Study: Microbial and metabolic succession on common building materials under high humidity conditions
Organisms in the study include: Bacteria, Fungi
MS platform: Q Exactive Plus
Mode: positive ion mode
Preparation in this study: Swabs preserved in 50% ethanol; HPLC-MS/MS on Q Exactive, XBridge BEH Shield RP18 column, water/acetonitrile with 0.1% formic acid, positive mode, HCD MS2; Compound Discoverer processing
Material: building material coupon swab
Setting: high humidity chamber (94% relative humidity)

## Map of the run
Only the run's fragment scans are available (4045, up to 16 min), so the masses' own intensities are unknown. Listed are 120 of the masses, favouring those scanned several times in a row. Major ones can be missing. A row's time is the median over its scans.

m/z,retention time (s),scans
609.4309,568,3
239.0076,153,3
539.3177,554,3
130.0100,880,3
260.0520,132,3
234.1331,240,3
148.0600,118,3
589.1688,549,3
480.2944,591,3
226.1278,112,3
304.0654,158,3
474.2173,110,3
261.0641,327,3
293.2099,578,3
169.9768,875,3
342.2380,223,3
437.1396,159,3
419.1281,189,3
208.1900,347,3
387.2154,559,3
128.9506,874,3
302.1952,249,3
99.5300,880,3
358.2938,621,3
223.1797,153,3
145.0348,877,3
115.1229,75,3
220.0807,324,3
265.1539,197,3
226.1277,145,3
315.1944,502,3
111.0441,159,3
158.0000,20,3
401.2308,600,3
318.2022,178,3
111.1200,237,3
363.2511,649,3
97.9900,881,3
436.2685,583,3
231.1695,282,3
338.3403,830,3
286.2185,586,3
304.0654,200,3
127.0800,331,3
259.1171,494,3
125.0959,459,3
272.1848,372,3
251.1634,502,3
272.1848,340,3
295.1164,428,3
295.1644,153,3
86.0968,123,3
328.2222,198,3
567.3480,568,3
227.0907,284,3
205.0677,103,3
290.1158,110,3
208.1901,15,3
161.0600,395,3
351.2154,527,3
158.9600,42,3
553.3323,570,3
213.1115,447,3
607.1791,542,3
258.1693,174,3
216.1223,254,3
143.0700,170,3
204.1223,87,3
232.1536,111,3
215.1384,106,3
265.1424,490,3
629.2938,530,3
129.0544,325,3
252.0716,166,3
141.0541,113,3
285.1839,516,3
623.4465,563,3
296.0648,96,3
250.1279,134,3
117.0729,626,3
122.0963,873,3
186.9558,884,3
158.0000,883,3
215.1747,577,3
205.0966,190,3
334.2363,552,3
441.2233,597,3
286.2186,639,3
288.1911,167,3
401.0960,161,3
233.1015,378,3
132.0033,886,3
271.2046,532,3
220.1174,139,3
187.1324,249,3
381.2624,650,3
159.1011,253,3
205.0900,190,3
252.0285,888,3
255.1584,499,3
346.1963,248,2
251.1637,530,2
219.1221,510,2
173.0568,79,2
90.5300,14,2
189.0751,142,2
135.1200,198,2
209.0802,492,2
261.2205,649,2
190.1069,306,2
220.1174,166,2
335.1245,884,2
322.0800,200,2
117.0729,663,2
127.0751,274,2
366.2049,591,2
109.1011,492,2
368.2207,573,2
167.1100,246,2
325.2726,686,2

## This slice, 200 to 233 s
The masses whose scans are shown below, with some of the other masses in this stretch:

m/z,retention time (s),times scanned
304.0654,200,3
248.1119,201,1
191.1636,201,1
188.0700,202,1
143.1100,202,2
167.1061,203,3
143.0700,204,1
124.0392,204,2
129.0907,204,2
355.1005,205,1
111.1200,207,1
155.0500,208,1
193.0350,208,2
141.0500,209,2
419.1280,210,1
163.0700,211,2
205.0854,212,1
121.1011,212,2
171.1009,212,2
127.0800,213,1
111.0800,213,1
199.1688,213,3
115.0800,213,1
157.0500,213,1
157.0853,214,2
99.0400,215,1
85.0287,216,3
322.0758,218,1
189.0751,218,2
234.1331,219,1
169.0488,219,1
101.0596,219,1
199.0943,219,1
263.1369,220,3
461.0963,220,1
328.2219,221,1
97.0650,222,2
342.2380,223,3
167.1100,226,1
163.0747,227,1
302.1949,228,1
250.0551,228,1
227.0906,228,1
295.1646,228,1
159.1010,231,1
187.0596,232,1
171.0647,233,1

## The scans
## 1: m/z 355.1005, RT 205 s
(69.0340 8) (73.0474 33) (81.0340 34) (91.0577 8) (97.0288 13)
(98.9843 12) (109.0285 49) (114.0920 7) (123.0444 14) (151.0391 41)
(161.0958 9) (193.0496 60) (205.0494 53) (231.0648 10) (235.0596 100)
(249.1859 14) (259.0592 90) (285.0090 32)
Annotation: Neutral losses: C6H10O5 to 193.0496. Likely Isobiflorin, Cc1cc(=O)c2c(O)cc(O)c(C3OC(CO)C(O)C(O)C3O)c2o1 or a close isomer (C16H18O9, [M+H]+). (p = 0.72) Likely class: Coumarins and derivatives.

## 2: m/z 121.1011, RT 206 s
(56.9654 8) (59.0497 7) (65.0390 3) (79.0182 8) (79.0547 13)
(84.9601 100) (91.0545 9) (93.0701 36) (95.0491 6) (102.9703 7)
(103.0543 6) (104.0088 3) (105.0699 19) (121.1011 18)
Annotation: Neutral losses: C2H4 to 93.0701, C3H6 to 79.0547. The ion is C9H13+. Possibly formed in the source.

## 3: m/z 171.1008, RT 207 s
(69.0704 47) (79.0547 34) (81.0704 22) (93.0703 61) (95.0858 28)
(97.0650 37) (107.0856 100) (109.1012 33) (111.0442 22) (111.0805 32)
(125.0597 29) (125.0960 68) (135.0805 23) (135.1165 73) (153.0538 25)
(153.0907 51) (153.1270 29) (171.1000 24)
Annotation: C9H15O3+; most likely C9H14O3 as [M+H]+. No structure assigned. (p = 0.92).
Structure candidates for C9H14O3 [M+H]+, most likely first:
- 0.21 4-hydroxybut-2-enyl 2-methylbut-2-enoate, CC=C(C)C(=O)OCC=CCO
- 0.06 3-Hexenyl pyruvate, CCC=CCCOC(=O)C(C)=O
- 0.03 C=CCCC(=O)OCC=CCO (in silico)
- 0.70 other

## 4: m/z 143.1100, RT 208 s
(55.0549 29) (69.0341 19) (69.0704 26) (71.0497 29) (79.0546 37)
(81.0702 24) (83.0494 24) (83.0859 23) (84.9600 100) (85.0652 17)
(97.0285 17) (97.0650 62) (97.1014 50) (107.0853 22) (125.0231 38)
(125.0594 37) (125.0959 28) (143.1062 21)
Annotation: Not annotated.

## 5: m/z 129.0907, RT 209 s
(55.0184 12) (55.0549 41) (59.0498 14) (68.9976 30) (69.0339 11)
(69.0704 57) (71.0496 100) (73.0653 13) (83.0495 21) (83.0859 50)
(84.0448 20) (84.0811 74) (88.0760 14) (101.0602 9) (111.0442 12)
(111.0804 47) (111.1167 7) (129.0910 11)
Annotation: Neutral losses: H2O to 111.0804, CH2O2 to 83.0859, C2H6O to 83.0495, C2H4O2 to 69.0704. Fragments with one fitting formula: 84.0811 C5H10N+, 83.0859 C6H11+, 71.0496 C4H7O+, 69.0704 C5H9+, 55.0549 C4H7+. Often a marker: 84.0811 (lysine or pipecolate immonium); isomers are possible.

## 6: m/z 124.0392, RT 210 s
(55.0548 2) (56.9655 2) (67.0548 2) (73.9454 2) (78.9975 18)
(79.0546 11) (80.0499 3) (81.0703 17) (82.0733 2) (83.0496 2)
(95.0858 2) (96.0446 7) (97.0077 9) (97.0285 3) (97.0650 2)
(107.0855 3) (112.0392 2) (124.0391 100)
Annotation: Neutral losses: HCN to 97.0285, CO to 96.0446, CO2 to 80.0499. Tentative composition C6H6NO2+. The call may need more than this one scan.

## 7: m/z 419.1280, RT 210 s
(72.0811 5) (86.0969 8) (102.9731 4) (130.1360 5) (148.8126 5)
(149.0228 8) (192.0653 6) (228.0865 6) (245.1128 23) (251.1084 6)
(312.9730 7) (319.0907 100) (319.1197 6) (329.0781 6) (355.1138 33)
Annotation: Neutral losses: CH2O2 + H2O to 355.1138. Peaks explained: 355.1138 C15H19N2O8+, 245.1128 C10H17N2O5+, 149.0228 C8H5O3+, 86.0969 C5H12N+. Tentative composition C16H23N2O11+. (p = 0.75)

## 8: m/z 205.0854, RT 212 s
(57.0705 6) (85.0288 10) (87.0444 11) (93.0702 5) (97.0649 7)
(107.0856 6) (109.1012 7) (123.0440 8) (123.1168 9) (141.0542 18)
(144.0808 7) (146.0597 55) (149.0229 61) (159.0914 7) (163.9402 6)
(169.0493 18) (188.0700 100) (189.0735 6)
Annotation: Neutral losses: C4H8 to 149.0229. Tentative composition C12H13O3+. This scan alone may not settle the call. Some main peaks are unassigned, so the spectrum may be mixed.

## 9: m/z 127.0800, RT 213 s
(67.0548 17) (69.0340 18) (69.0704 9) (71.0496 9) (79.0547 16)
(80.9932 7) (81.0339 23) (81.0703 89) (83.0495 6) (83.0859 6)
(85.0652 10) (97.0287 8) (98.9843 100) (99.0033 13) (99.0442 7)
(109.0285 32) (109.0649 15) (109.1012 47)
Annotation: No confident match or formula.

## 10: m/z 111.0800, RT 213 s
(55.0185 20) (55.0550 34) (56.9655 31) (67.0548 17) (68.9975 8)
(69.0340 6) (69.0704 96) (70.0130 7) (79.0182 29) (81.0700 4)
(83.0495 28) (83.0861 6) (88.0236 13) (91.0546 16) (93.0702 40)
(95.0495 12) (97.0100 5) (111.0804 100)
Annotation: The ion is C7H11O+. (p = 0.99)

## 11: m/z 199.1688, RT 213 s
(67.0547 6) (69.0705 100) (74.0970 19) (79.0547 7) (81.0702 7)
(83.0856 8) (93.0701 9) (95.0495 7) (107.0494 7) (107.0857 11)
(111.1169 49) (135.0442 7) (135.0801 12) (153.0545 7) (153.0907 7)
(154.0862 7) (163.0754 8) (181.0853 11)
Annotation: C12H23O2+; most likely C12H22O2 as [M+H]+. No structure assigned. (p = 0.85)

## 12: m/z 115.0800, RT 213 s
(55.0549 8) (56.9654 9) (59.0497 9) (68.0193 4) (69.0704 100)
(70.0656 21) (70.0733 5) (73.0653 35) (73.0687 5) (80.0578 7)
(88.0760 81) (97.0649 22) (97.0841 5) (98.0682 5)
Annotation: No annotation.

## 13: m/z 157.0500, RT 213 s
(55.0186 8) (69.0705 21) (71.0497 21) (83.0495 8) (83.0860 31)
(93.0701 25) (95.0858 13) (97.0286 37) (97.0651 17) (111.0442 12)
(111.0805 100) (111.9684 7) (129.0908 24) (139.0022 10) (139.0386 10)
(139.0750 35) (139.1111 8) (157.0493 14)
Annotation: Neutral losses: CH2O2 to 111.0442, C2H4O2 to 97.0286, C3H2O3 to 71.0497. Assigned product ions: 139.0386 C7H7O3+, 111.0442 C6H7O2+, 97.0286 C5H5O2+, 83.0495 C5H7O+, 71.0497 C4H7O+, 69.0705 C5H9+. The ion is C7H9O4+. Some main peaks are unassigned, so the spectrum may be mixed.

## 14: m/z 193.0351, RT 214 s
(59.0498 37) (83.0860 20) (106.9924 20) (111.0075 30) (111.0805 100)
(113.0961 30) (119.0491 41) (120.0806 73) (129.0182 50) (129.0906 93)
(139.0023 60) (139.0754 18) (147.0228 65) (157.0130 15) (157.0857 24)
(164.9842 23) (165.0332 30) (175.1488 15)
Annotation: Fragments with one fitting formula: 59.0498 C3H7O+.

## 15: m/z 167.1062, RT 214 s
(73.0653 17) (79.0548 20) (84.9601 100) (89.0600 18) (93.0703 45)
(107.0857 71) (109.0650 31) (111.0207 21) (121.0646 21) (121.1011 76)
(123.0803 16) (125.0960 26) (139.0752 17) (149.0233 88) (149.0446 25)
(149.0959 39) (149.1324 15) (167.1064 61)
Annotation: Neutral losses: H2O to 149.0959, C2H2O to 125.0960, CH2O2 to 121.1011, C2H4O2 to 107.0857. Assigned product ions: 149.0959 C10H13O+, 121.1011 C9H13+, 107.0857 C8H11+, 93.0703 C7H9+. C10H15O2+; most likely C10H14O2 as [M+H]+. No structure assigned. (p = 0.79).
Structure candidates for C10H14O2 [M+H]+, most likely first:
- 0.35 C=C(C)C1CC(=O)C2(C)OC2C1
- 0.11 Nepetalactone, CC1=COC(=O)C2C(C)CCC12
- 0.07 Wine lactone, CC1=CC2OC(=O)C(C)C2CC1
- 0.47 other

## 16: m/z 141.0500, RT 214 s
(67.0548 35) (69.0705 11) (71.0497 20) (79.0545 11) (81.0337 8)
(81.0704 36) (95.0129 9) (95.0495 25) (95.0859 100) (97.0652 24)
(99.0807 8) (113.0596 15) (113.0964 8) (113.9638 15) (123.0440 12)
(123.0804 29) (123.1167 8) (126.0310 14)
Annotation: Fragments with one fitting formula: 81.0704 C6H9+, 79.0545 C6H7+, 67.0548 C5H7+.

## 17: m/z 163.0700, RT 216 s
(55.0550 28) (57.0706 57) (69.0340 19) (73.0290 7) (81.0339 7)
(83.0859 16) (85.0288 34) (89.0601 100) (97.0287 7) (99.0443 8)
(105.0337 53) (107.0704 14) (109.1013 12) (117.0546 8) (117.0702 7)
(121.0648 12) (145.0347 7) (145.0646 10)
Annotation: Fragments with one fitting formula: 117.0546 C5H9O3+, 107.0704 C4H11O3+, 89.0601 C4H9O2+, 85.0288 C4H5O2+, 73.0290 C3H5O2+. Often a marker: 89.0601 (polyethylene glycol unit); isomers are possible.

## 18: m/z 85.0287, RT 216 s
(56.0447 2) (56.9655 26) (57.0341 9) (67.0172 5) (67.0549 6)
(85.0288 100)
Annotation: Neutral losses: CO to 57.0341. Fragments with one fitting formula: 57.0341 C3H5O+.

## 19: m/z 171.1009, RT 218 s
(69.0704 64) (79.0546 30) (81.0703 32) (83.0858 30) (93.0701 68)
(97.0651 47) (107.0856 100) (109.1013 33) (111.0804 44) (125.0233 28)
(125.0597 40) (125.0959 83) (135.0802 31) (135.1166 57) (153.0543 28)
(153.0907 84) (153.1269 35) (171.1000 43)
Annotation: The ion is C9H15O3+. (p = 1.00)

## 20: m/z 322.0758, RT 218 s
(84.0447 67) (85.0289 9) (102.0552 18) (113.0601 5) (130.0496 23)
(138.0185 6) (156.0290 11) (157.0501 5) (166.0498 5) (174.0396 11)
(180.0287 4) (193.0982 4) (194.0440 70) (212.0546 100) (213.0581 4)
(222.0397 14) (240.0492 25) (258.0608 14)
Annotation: Assigned ions: 240.0492 C10H10NO6+, 212.0546 C9H10NO5+, 194.0440 C9H8NO4+, 84.0447 C4H6NO+. C11H16NO10+; most likely C11H15NO10 as [M+H]+. No structure assigned. (p = 0.99)

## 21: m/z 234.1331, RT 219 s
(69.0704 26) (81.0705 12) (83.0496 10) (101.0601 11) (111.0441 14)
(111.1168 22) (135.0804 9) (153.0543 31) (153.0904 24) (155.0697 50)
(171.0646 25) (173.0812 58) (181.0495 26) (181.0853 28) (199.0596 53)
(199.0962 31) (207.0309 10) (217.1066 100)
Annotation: C10H20NO5+; most likely C10H16O5 as [M+NH4]+. No structure assigned. (p = 0.93)

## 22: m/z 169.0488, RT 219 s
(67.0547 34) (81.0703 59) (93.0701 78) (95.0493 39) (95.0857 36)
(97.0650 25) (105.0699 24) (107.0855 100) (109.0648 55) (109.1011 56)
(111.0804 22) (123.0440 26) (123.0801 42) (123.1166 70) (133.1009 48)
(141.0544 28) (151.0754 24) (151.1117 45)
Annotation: Neutral losses: CO to 141.0544, CH2O2 to 123.0440, C2H2O3 to 95.0493. Assigned product ions: 95.0493 C6H7O+, 81.0703 C6H9+. C8H9O4+; most likely C8H8O4 as [M+H]+. No structure assigned.

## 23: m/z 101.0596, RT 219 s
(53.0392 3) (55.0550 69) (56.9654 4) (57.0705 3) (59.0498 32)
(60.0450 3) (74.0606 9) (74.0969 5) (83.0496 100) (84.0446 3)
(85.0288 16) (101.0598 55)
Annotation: Assigned ions: 85.0288 C4H5O2+, 83.0496 C5H7O+, 59.0498 C3H7O+, 55.0550 C4H7+. C5H9O2+; most likely C5H8O2 as [M+H]+. No structure assigned. (p = 0.99).
Structure candidates for C5H8O2 [M+H]+, most likely first:
- 0.35 Acetylacetone, CC(=O)CC(C)=O
- 0.10 4-Oxopentanal, CC(=O)CCC=O
- 0.09 Glutaraldehyde, O=CCCCC=O
- 0.46 other

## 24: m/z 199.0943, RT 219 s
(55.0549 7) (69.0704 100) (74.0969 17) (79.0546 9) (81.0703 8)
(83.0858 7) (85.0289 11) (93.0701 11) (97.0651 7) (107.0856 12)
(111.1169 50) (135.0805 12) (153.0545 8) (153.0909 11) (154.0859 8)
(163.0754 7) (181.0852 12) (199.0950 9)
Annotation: Neutral losses: H2O to 181.0852. Fragments with one fitting formula: 83.0858 C6H11+, 69.0704 C5H9+, 55.0549 C4H7+.

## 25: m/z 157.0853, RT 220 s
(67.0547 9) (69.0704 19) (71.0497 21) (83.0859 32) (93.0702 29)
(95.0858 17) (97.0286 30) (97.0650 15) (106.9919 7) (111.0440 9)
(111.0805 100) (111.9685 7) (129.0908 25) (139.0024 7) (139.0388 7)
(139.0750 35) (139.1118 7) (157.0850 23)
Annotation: C8H13O3+; most likely C8H12O3 as [M+H]+. No structure assigned. (p = 0.81)

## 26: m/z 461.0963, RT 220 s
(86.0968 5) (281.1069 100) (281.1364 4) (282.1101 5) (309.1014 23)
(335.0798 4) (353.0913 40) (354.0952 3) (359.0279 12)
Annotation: Ranked ion formulas (unconfirmed): C16H21N4O10S+ 0.45.

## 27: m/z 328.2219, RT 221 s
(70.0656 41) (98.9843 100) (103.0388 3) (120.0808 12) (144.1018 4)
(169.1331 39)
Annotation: Tentative composition C16H30N3O4+. The call may need more than this one scan. Some main peaks are unassigned, so the spectrum may be mixed.

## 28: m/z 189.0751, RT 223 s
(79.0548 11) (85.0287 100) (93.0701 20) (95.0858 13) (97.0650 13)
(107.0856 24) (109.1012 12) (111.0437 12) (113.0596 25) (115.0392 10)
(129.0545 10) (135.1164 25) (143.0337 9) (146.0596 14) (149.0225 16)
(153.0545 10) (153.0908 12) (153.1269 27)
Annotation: C8H13O5+; most likely C8H12O5 as [M+H]+. No structure assigned. (p = 0.88)

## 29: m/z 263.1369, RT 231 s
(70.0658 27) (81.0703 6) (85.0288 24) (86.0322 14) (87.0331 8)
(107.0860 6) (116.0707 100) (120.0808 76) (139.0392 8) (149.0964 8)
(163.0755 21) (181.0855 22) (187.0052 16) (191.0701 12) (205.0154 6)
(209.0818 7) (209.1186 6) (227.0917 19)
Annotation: Fragments with one fitting formula: 139.0392 C7H7O3+, 120.0808 C8H10N+, 116.0707 C5H10NO2+, 85.0288 C4H5O2+, 70.0658 C4H8N+. Often a marker: 120.0808 (phenylalanine immonium), 70.0658 (proline immonium); isomers are possible. Ranked ion formulas (unconfirmed): C14H19N2O3+ 0.09.

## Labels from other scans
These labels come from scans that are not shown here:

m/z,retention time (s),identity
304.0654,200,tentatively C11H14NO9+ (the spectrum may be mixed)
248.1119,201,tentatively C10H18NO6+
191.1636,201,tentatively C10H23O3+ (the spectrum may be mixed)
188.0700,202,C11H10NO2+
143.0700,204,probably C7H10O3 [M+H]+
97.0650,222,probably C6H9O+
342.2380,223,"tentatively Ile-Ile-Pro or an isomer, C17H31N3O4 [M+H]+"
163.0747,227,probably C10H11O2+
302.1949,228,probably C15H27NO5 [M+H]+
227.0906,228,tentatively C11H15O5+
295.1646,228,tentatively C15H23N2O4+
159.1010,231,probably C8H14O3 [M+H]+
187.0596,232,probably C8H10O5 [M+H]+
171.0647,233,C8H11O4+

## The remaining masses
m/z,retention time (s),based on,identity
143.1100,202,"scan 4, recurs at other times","unknown (perhaps background, or a peak's tail)"
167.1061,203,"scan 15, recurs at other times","probably C10H14O2 [M+H]+ (perhaps background, or a peak's tail)"
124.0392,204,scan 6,tentatively C6H6NO2+
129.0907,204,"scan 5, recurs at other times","unknown (perhaps background, or a peak's tail)"
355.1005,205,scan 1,"likely Isobiflorin or an isomer, C16H18O9 [M+H]+"
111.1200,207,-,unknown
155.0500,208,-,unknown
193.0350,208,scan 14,unknown
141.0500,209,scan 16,unknown
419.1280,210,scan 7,tentatively C16H23N2O11+
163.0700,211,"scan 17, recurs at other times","unknown (perhaps background, or a peak's tail)"
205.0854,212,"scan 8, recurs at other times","tentatively C12H13O3+ (the spectrum may be mixed) (perhaps background, or a peak's tail)"
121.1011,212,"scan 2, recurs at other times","probably C9H13+ (perhaps background, or a peak's tail)"
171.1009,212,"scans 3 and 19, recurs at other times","probably C9H14O3 [M+H]+ (perhaps background, or a peak's tail)"
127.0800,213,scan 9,unknown
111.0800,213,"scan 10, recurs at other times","C7H11O+ (perhaps background, or a peak's tail)"
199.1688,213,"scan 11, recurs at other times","probably C12H22O2 [M+H]+ (perhaps background, or a peak's tail)"
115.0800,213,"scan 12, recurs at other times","unknown (perhaps background, or a peak's tail)"
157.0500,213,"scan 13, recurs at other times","probably C7H9O4+ (the spectrum may be mixed) (perhaps background, or a peak's tail)"
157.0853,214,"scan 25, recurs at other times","probably C8H12O3 [M+H]+ (perhaps background, or a peak's tail)"
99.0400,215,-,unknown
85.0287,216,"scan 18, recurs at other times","unknown (perhaps background, or a peak's tail)"
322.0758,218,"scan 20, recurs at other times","probably C11H15NO10 [M+H]+ (perhaps background, or a peak's tail)"
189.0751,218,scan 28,probably C8H12O5 [M+H]+
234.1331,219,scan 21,probably C10H16O5 [M+NH4]+
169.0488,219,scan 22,probably C8H8O4 [M+H]+
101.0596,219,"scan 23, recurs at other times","probably C5H8O2 [M+H]+ (perhaps background, or a peak's tail)"
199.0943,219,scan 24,unknown
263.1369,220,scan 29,unknown
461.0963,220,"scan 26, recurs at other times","unknown (perhaps background, or a peak's tail)"
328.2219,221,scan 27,tentatively C16H30N3O4+ (the spectrum may be mixed)
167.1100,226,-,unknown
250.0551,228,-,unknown